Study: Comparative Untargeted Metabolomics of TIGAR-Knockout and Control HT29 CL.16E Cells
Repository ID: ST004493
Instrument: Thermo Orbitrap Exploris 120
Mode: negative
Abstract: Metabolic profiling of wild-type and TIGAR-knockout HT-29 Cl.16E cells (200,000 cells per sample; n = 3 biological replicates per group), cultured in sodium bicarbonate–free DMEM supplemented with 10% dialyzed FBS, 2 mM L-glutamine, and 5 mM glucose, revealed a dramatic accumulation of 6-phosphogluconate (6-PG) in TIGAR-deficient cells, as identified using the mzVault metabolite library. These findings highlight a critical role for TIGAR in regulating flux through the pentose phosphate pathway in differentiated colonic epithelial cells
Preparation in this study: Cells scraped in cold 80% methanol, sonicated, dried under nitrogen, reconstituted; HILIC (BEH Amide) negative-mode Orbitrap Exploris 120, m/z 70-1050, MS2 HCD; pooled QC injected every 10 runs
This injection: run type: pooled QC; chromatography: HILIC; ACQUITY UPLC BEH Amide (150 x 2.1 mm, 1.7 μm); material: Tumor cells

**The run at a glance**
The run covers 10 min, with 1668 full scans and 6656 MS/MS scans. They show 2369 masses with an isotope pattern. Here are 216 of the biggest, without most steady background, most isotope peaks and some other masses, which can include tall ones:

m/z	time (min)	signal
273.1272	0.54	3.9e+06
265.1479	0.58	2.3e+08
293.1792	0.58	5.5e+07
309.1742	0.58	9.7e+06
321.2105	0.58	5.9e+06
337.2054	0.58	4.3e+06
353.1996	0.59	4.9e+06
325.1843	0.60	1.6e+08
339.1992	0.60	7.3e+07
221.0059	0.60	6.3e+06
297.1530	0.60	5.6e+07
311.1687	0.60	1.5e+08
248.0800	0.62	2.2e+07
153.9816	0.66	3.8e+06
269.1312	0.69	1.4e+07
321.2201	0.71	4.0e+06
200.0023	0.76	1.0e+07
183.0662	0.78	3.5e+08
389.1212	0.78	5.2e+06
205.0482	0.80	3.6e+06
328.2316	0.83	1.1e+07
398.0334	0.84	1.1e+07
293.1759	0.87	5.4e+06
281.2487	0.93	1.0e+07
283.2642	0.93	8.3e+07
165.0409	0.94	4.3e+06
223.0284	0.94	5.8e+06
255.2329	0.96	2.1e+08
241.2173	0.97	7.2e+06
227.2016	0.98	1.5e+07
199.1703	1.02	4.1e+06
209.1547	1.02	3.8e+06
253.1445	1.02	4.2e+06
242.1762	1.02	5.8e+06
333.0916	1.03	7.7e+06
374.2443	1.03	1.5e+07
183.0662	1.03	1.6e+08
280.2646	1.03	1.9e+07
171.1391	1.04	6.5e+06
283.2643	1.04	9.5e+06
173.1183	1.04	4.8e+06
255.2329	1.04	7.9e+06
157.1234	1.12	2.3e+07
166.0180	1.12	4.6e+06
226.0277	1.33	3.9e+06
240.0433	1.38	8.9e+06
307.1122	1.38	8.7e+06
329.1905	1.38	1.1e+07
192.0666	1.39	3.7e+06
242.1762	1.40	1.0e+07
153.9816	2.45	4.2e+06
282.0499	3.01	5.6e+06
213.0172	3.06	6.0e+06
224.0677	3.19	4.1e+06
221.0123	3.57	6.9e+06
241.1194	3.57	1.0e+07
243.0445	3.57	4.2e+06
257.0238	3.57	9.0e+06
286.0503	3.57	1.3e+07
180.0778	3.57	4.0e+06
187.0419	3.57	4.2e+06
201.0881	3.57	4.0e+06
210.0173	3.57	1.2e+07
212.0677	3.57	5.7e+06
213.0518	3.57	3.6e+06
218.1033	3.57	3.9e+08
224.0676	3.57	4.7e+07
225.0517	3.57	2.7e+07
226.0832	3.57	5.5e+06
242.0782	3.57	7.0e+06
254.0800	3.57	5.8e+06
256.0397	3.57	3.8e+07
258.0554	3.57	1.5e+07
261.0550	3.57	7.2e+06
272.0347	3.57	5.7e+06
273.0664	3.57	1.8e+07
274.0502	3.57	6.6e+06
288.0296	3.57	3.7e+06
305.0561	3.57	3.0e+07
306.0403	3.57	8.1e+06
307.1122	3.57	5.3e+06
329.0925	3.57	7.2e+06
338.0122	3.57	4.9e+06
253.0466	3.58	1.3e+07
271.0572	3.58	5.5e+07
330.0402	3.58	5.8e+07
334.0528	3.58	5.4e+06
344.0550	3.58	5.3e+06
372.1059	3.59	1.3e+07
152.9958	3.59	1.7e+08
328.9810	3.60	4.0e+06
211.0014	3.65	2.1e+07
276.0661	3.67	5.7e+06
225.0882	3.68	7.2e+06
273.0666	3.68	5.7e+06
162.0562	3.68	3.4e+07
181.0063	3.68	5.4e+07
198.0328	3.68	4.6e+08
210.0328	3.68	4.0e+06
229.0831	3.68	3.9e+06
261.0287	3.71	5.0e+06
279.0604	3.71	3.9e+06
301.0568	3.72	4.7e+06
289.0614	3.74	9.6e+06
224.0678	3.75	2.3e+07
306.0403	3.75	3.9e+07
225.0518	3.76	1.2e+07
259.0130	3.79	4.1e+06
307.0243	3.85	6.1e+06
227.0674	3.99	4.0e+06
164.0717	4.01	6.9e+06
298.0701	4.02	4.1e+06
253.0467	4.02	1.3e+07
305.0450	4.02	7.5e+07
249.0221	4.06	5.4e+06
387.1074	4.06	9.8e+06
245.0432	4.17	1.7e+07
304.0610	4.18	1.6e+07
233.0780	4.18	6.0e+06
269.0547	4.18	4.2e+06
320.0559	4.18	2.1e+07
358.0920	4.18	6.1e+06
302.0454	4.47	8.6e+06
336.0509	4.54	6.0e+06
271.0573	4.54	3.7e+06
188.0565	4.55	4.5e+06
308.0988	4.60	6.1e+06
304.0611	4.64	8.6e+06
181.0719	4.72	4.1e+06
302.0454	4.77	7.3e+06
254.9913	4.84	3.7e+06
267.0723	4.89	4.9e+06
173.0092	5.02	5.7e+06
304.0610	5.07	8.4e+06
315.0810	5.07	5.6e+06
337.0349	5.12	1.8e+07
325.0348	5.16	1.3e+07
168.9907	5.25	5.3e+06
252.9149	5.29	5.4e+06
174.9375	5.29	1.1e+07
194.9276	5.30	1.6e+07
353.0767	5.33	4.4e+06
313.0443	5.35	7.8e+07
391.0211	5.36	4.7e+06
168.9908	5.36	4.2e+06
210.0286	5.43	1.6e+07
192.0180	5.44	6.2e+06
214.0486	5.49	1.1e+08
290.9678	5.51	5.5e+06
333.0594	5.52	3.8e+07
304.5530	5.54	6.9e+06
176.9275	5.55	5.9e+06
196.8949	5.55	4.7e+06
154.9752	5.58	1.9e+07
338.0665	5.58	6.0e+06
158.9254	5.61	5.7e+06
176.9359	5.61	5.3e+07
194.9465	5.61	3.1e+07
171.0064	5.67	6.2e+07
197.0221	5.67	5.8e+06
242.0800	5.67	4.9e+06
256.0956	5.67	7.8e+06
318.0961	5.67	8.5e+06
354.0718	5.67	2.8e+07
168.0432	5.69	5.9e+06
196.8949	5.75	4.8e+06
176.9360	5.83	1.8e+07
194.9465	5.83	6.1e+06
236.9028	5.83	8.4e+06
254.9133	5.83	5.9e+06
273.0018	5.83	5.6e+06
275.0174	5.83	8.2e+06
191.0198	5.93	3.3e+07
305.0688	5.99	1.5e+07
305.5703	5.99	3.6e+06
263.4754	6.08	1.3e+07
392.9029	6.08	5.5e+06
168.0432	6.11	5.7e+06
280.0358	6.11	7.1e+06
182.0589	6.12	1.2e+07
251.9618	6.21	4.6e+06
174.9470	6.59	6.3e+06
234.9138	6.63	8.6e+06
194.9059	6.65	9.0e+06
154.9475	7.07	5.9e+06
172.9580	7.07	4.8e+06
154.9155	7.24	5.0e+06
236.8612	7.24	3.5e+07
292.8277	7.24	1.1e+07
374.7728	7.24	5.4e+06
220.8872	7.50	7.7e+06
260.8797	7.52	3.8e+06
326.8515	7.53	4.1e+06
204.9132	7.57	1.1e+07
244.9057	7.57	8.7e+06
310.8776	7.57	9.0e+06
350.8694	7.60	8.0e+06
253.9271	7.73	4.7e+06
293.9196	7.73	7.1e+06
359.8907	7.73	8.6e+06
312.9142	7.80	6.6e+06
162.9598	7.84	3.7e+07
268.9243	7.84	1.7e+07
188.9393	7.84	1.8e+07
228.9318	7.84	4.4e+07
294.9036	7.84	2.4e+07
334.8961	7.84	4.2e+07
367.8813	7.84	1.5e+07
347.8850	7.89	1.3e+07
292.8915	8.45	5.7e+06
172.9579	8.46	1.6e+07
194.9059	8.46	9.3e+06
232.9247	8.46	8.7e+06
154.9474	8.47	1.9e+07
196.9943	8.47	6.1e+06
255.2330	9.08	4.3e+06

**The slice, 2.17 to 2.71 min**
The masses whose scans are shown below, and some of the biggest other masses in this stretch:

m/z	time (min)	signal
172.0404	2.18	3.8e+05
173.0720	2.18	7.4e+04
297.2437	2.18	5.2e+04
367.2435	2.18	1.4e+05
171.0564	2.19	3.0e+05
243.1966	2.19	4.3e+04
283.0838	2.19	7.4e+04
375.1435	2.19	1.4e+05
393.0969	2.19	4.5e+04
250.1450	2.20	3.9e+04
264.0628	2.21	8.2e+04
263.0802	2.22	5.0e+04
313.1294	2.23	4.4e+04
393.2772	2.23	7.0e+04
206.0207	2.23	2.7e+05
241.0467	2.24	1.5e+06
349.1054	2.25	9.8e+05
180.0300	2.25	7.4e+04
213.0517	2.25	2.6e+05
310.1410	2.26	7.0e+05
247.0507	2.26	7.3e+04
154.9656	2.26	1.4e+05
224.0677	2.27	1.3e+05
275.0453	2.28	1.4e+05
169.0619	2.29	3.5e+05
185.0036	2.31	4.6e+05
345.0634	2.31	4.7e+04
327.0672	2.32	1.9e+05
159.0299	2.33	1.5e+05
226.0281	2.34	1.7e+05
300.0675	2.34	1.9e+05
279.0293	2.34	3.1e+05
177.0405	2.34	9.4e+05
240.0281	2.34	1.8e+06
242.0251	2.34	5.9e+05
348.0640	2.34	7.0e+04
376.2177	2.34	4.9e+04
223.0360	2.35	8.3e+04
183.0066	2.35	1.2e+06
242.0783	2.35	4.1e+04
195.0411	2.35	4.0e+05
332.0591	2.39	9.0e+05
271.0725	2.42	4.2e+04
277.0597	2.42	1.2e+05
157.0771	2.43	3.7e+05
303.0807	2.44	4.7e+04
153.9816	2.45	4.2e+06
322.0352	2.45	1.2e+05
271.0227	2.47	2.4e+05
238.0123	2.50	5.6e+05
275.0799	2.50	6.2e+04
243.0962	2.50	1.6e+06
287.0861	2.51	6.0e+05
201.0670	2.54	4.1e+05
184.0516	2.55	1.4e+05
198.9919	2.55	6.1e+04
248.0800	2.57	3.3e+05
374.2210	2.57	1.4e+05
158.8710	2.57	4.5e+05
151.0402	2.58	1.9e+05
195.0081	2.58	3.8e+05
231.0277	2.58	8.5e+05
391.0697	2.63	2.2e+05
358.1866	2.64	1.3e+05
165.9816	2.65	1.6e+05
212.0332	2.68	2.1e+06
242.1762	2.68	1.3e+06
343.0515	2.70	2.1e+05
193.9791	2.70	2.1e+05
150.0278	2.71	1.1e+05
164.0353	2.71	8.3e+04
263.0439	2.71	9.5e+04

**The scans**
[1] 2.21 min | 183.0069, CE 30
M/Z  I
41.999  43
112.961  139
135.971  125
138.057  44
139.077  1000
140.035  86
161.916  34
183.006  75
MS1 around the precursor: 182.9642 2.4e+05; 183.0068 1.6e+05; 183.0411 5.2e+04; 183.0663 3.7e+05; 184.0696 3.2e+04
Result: Unknown. The spectrum may be mixed.

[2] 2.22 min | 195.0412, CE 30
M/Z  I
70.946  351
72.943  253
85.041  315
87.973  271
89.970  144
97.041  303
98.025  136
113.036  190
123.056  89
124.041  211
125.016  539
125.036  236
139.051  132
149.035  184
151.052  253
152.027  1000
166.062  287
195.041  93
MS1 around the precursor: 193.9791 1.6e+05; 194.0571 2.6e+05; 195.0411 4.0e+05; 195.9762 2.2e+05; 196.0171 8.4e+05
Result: Composition C8H7N2O4-; not identified further. This ion alone may not settle the call. Much of the strong signal is not assigned to this ion.

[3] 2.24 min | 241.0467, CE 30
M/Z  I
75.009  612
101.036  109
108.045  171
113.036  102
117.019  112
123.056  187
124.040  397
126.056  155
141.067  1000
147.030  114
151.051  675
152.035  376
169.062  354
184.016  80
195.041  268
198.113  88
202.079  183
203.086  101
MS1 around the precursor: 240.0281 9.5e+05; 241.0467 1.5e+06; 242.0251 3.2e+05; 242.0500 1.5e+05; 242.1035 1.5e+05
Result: Composition C9H9N2O6-; not identified further. Likely class: Carboxylic acids and derivatives.
Fragment ions: m/z 75.009 C2H3O3- loss of C7H6N2O3; m/z 101.036 C3H5N2O2- loss of C6H4O4; m/z 108.045 C6H6NO- loss of C3H3NO5; m/z 113.036 C4H5N2O2- loss of C5H4O4; m/z 117.019 C4H5O4- loss of C5H4N2O2; m/z 123.056 C6H7N2O- loss of C3H2O5; m/z 124.040 C6H6NO2- loss of C3H3NO4; m/z 126.056 C6H8NO2- loss of C3HNO4; m/z 141.067 C6H9N2O2- loss of C3O4; m/z 147.030 C5H7O5- loss of C4H2N2O; m/z 151.051 C7H7N2O2- loss of C2H2O4; m/z 152.035 C7H6NO3- loss of C2H3NO3; m/z 169.062 C7H9N2O3- loss of C2O3; m/z 195.041 C8H7N2O4- loss of CH2O2

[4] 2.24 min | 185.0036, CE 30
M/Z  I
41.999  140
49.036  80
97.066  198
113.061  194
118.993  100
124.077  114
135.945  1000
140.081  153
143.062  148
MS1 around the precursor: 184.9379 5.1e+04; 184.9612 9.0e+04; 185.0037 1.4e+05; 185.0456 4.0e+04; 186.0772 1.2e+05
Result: No annotation. The spectrum may be mixed.

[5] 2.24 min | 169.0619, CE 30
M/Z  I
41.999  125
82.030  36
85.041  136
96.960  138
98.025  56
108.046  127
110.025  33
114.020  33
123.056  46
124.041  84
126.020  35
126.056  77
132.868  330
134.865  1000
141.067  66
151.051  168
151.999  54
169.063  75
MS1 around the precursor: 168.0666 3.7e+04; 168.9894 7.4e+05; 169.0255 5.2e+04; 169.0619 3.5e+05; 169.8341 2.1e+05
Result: Best ion formula, uncertain: C7H9N2O3-. Much of the strong signal is not assigned to this ion. The spectrum may be mixed.

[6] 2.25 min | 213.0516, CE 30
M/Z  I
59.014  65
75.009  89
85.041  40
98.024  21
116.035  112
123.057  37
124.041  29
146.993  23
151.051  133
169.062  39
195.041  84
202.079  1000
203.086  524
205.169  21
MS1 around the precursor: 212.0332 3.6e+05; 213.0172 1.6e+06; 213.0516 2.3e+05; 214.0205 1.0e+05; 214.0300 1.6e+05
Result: Best ion formula, uncertain: C8H9N2O5-. Much of the strong signal is not assigned to this ion. The spectrum may be mixed.

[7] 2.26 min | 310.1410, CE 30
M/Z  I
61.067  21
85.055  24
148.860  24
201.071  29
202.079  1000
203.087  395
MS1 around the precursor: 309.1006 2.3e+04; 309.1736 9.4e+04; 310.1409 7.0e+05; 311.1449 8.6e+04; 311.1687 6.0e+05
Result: Ranked ion formulas (unconfirmed): C20H18F2N-, score 0.11.

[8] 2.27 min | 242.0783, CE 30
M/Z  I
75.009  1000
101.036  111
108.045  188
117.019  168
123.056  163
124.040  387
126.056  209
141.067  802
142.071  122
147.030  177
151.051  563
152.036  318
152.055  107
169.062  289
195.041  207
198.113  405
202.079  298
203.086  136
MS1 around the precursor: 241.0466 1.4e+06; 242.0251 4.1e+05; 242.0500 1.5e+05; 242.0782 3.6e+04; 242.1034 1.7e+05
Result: Best ion formula, uncertain: C9H12N3O5-. The spectrum may be mixed.
Fragment ions: m/z 75.009 C2H3O3- loss of C7H9N3O2; m/z 101.036 C3H5N2O2- loss of C6H7NO3; m/z 108.045 C6H6NO- loss of C3H6N2O4; m/z 117.019 C4H5O4- loss of C5H7N3O; m/z 123.056 C6H7N2O- loss of C3H5NO4; m/z 124.040 C6H6NO2- loss of C3H6N2O3; m/z 126.056 C6H8NO2- loss of C3H4N2O3; m/z 141.067 C6H9N2O2- loss of C3H3NO3; m/z 147.030 C5H7O5- loss of C4H5N3; m/z 151.051 C7H7N2O2- loss of C2H5NO3; m/z 152.036 C7H6NO3- loss of C2H6N2O2; m/z 169.062 C7H9N2O3- loss of C2H3NO2; m/z 195.041 C8H7N2O4- loss of CH5NO

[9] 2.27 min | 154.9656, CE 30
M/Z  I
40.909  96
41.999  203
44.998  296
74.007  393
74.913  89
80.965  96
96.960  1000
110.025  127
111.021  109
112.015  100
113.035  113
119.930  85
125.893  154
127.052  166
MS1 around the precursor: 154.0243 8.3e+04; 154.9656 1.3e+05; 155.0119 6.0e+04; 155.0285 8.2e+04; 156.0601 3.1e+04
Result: Best ion formula, uncertain: C2H3O6S-. The spectrum may be mixed.

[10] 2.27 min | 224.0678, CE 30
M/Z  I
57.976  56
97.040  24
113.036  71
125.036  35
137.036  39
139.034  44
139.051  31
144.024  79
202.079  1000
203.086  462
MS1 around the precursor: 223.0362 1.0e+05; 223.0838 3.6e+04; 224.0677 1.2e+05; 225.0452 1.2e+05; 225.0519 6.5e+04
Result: Best ion formula, uncertain: C9H10N3O4-. This ion alone may not settle the call. Much of the strong signal is not assigned to this ion.

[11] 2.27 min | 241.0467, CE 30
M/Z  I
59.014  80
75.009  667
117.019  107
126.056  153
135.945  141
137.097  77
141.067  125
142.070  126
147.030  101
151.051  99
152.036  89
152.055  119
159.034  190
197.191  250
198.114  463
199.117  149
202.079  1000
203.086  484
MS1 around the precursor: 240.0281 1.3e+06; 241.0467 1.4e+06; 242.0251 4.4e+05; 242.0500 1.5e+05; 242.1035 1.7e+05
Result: Composition C9H9N2O6-; not identified further. This scan alone may not settle the call. Much of the strong signal is not assigned to this ion.

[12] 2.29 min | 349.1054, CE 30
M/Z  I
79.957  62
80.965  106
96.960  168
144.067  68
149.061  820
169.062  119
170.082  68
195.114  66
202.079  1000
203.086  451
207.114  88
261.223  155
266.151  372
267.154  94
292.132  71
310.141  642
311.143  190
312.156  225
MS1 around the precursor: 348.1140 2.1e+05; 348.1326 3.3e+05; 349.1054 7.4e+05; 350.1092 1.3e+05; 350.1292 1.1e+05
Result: Low-mass fragments fit 170.082 C8H12NO3-, 169.062 C7H9N2O3-.

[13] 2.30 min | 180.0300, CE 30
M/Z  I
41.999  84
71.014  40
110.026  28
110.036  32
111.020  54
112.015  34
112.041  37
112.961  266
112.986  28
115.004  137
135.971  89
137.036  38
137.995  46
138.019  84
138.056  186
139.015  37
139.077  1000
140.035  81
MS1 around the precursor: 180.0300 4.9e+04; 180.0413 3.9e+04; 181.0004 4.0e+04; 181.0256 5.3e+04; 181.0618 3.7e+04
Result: Best ion formula, uncertain: C8H6NO4-. This scan alone may not settle the call. Much of the strong signal is not assigned to this ion. The spectrum may be mixed.

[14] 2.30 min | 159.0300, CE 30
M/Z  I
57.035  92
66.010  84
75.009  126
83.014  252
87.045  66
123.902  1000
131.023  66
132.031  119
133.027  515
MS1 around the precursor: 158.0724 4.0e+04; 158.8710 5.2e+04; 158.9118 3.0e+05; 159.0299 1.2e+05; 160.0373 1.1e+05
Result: Composition C6H7O5-; not identified further. This ion alone may not settle the call. The spectrum may be mixed.

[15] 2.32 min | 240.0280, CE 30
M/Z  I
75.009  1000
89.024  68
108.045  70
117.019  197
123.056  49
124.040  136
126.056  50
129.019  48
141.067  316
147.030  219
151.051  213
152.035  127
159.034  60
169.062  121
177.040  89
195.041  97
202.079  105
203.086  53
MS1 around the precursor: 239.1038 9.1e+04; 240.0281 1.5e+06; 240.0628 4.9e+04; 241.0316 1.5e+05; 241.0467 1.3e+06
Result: Best ion formula, uncertain: C11H7NNaO4-. This ion alone may not settle the call.

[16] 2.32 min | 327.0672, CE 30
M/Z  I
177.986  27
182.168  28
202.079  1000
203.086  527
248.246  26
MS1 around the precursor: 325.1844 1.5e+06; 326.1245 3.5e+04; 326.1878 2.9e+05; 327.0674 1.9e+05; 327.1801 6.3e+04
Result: Ranked ion formulas (unconfirmed): C18H12FO5-, score 0.60. If right, neutral C18H13FO5, [M-H]-.

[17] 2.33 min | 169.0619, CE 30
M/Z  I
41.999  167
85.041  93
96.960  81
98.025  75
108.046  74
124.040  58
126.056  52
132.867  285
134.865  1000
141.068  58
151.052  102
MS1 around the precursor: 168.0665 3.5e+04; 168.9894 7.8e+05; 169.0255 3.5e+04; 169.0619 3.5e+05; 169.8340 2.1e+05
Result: Best ion formula, uncertain: C7H9N2O3-. Much of the strong signal is not assigned to this ion. The spectrum may be mixed.

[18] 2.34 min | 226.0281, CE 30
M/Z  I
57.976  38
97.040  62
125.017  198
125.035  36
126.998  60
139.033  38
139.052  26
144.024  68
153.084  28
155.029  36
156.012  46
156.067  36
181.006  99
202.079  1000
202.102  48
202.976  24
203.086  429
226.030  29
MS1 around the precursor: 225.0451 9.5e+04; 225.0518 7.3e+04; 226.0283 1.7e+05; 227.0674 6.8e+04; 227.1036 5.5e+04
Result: C10H9ClNO3-; most likely C10H10ClNO3 as [M-H]-. No structure assigned. Much of the strong signal is not assigned to this ion.

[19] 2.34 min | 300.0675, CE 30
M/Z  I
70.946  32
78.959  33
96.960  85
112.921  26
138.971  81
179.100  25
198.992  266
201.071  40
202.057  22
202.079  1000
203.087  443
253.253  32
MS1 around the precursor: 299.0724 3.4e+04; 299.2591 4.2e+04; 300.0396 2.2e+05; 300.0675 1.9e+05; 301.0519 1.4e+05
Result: Ranked ion formulas (unconfirmed): C12H16ClN3O2P-, score 0.10. The spectrum may be mixed.

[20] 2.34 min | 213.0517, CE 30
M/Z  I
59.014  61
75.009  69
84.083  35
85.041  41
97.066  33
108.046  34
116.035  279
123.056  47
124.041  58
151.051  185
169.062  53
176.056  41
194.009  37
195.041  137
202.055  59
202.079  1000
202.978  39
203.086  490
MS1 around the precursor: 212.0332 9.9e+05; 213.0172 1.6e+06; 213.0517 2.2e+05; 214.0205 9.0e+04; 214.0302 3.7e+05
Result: Best ion formula, uncertain: C8H9N2O5-. Much of the strong signal is not assigned to this ion. The spectrum may be mixed.

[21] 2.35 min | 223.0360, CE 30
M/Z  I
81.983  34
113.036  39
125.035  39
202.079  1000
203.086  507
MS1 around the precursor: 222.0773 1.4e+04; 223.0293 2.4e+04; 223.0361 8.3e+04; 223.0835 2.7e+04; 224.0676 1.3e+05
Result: Best ion formula, uncertain: C9H7N2O5-. This ion alone may not settle the call. Much of the strong signal is not assigned to this ion.

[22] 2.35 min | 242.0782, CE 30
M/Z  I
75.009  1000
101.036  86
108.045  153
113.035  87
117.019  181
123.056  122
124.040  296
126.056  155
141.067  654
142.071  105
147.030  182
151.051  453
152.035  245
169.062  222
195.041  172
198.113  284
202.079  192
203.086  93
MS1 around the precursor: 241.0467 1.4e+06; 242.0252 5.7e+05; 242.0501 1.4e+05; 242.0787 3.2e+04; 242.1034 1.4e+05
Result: Best ion formula, uncertain: C9H12N3O5-. The spectrum may be mixed.
Fragment ions: m/z 75.009 C2H3O3- loss of C7H9N3O2; m/z 101.036 C3H5N2O2- loss of C6H7NO3; m/z 108.045 C6H6NO- loss of C3H6N2O4; m/z 113.035 C4H5N2O2- loss of C5H7NO3; m/z 117.019 C4H5O4- loss of C5H7N3O; m/z 123.056 C6H7N2O- loss of C3H5NO4; m/z 124.040 C6H6NO2- loss of C3H6N2O3; m/z 126.056 C6H8NO2- loss of C3H4N2O3; m/z 141.067 C6H9N2O2- loss of C3H3NO3; m/z 147.030 C5H7O5- loss of C4H5N3; m/z 151.051 C7H7N2O2- loss of C2H5NO3; m/z 152.035 C7H6NO3- loss of C2H6N2O2; m/z 169.062 C7H9N2O3- loss of C2H3NO2; m/z 195.041 C8H7N2O4- loss of CH5NO

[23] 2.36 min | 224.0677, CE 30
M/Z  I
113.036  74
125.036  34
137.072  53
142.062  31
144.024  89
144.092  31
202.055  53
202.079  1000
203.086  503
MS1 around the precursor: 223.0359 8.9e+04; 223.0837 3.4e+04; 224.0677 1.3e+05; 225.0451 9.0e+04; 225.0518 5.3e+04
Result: Best ion formula, uncertain: C9H10N3O4-. This ion alone may not settle the call. Much of the strong signal is not assigned to this ion.

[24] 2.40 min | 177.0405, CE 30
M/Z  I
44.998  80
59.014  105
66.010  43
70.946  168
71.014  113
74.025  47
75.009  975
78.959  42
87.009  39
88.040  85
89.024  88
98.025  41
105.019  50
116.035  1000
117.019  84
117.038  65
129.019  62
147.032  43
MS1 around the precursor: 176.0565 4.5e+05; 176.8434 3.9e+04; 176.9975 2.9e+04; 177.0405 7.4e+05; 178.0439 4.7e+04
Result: C6H9O6-; most likely C6H10O6 as [M-H]-. No structure assigned.
Chance of each structure for C6H10O6 [M-H]-: Glucono-1,5-lactone, O=C1OC(CO)C(O)C(O)C1O (7%); galacto-hexodialdose, O=CC(O)C(O)C(O)C(O)C=O (3%); none of these (90%)
Fragment ions: m/z 44.998 CHO2- loss of C5H8O4; m/z 59.014 C2H3O2- loss of C4H6O4; m/z 71.014 C3H3O2- loss of C3H6O4; m/z 75.009 C2H3O3- loss of C4H6O3; m/z 89.024 C3H5O3- loss of C3H4O3; m/z 105.019 C3H5O4- loss of C3H4O2; m/z 117.019 C4H5O4- loss of C2H4O2; m/z 129.019 C5H5O4- loss of CH4O2

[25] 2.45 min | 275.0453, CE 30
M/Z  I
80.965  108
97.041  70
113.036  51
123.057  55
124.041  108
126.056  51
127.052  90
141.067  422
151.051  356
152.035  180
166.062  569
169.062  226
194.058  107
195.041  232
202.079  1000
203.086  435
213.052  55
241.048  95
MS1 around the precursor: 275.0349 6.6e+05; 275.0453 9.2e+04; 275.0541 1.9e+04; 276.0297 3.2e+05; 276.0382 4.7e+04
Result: Low-mass fragments fit 169.062 C7H9N2O3-, 141.067 C6H9N2O2-, 126.056 C6H8NO2-, 124.041 C6H6NO2-, 123.057 C6H7N2O-, 113.036 C4H5N2O2-, 97.041 C4H5N2O-. The spectrum may be mixed.

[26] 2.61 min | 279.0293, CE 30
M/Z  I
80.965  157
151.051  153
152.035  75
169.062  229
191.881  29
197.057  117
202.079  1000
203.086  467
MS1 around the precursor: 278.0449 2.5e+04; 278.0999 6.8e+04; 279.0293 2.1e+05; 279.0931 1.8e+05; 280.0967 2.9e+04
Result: Low-mass fragments fit 169.062 C7H9N2O3-, 151.051 C7H7N2O2-. The spectrum may be mixed.

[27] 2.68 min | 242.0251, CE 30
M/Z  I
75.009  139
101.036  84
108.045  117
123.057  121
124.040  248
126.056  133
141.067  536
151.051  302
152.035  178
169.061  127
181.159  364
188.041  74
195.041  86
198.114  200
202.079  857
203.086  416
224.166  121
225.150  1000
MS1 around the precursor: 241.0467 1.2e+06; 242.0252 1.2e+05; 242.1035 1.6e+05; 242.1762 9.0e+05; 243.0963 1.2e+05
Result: Low-mass fragments fit 126.056 C6H8NO2-, 124.040 C6H6NO2-, 108.045 C6H6NO-, 101.036 C3H5N2O2-, 75.009 C2H3O3-. The spectrum may be mixed.

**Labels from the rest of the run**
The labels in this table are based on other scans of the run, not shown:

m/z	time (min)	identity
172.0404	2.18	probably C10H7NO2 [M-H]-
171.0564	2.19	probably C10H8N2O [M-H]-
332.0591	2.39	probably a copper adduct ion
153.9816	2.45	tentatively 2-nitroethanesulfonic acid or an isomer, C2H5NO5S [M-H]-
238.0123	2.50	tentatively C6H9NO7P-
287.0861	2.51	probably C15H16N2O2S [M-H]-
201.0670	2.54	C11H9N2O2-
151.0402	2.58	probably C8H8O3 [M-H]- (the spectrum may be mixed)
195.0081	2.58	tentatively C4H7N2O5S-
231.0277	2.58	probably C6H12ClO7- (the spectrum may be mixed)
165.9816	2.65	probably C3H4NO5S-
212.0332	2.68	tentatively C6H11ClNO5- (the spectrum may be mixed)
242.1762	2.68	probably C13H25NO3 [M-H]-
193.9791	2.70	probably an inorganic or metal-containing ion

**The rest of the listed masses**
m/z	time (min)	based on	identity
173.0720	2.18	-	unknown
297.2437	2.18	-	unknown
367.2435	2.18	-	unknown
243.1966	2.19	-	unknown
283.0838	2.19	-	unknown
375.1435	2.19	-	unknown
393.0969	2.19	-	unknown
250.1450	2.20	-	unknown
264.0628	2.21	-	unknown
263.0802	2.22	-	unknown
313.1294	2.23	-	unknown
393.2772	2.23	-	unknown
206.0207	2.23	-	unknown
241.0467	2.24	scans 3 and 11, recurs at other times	C9H9N2O6- (perhaps background, or a peak's tail)
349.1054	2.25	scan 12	unknown
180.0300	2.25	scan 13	tentatively C8H6NO4- (the spectrum may be mixed)
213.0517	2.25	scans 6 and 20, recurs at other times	tentatively C8H9N2O5- (the spectrum may be mixed) (perhaps background, or a peak's tail)
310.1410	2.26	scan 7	unknown
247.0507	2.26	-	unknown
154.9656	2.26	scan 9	tentatively C2H3O6S- (the spectrum may be mixed)
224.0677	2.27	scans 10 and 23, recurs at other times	tentatively C9H10N3O4- (the spectrum may be mixed) (perhaps background, or a peak's tail)
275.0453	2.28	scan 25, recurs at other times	unknown (perhaps background, or a peak's tail)
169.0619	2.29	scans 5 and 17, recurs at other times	tentatively C7H9N2O3- (the spectrum may be mixed) (perhaps background, or a peak's tail)
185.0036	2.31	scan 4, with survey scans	probably an isotope peak of 183.0066
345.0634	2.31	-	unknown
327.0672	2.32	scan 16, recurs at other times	unknown (perhaps background, or a peak's tail)
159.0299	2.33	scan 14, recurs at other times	probably C6H7O5- (the spectrum may be mixed) (perhaps background, or a peak's tail)
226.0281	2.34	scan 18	probably C10H10ClNO3 [M-H]- (the spectrum may be mixed)
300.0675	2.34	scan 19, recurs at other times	unknown (perhaps background, or a peak's tail)
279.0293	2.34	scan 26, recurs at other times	unknown (perhaps background, or a peak's tail)
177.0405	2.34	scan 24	probably C6H10O6 [M-H]-
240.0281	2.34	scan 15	tentatively C11H7NNaO4-
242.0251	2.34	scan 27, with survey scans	probably an isotope peak of 240.0281
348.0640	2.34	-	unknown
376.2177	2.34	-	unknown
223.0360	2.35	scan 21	tentatively C9H7N2O5- (the spectrum may be mixed)
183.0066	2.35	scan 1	unknown
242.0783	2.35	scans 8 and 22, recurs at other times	tentatively C9H12N3O5- (the spectrum may be mixed) (perhaps background, or a peak's tail)
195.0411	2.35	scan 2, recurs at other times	probably C8H7N2O4- (the spectrum may be mixed) (perhaps background, or a peak's tail)
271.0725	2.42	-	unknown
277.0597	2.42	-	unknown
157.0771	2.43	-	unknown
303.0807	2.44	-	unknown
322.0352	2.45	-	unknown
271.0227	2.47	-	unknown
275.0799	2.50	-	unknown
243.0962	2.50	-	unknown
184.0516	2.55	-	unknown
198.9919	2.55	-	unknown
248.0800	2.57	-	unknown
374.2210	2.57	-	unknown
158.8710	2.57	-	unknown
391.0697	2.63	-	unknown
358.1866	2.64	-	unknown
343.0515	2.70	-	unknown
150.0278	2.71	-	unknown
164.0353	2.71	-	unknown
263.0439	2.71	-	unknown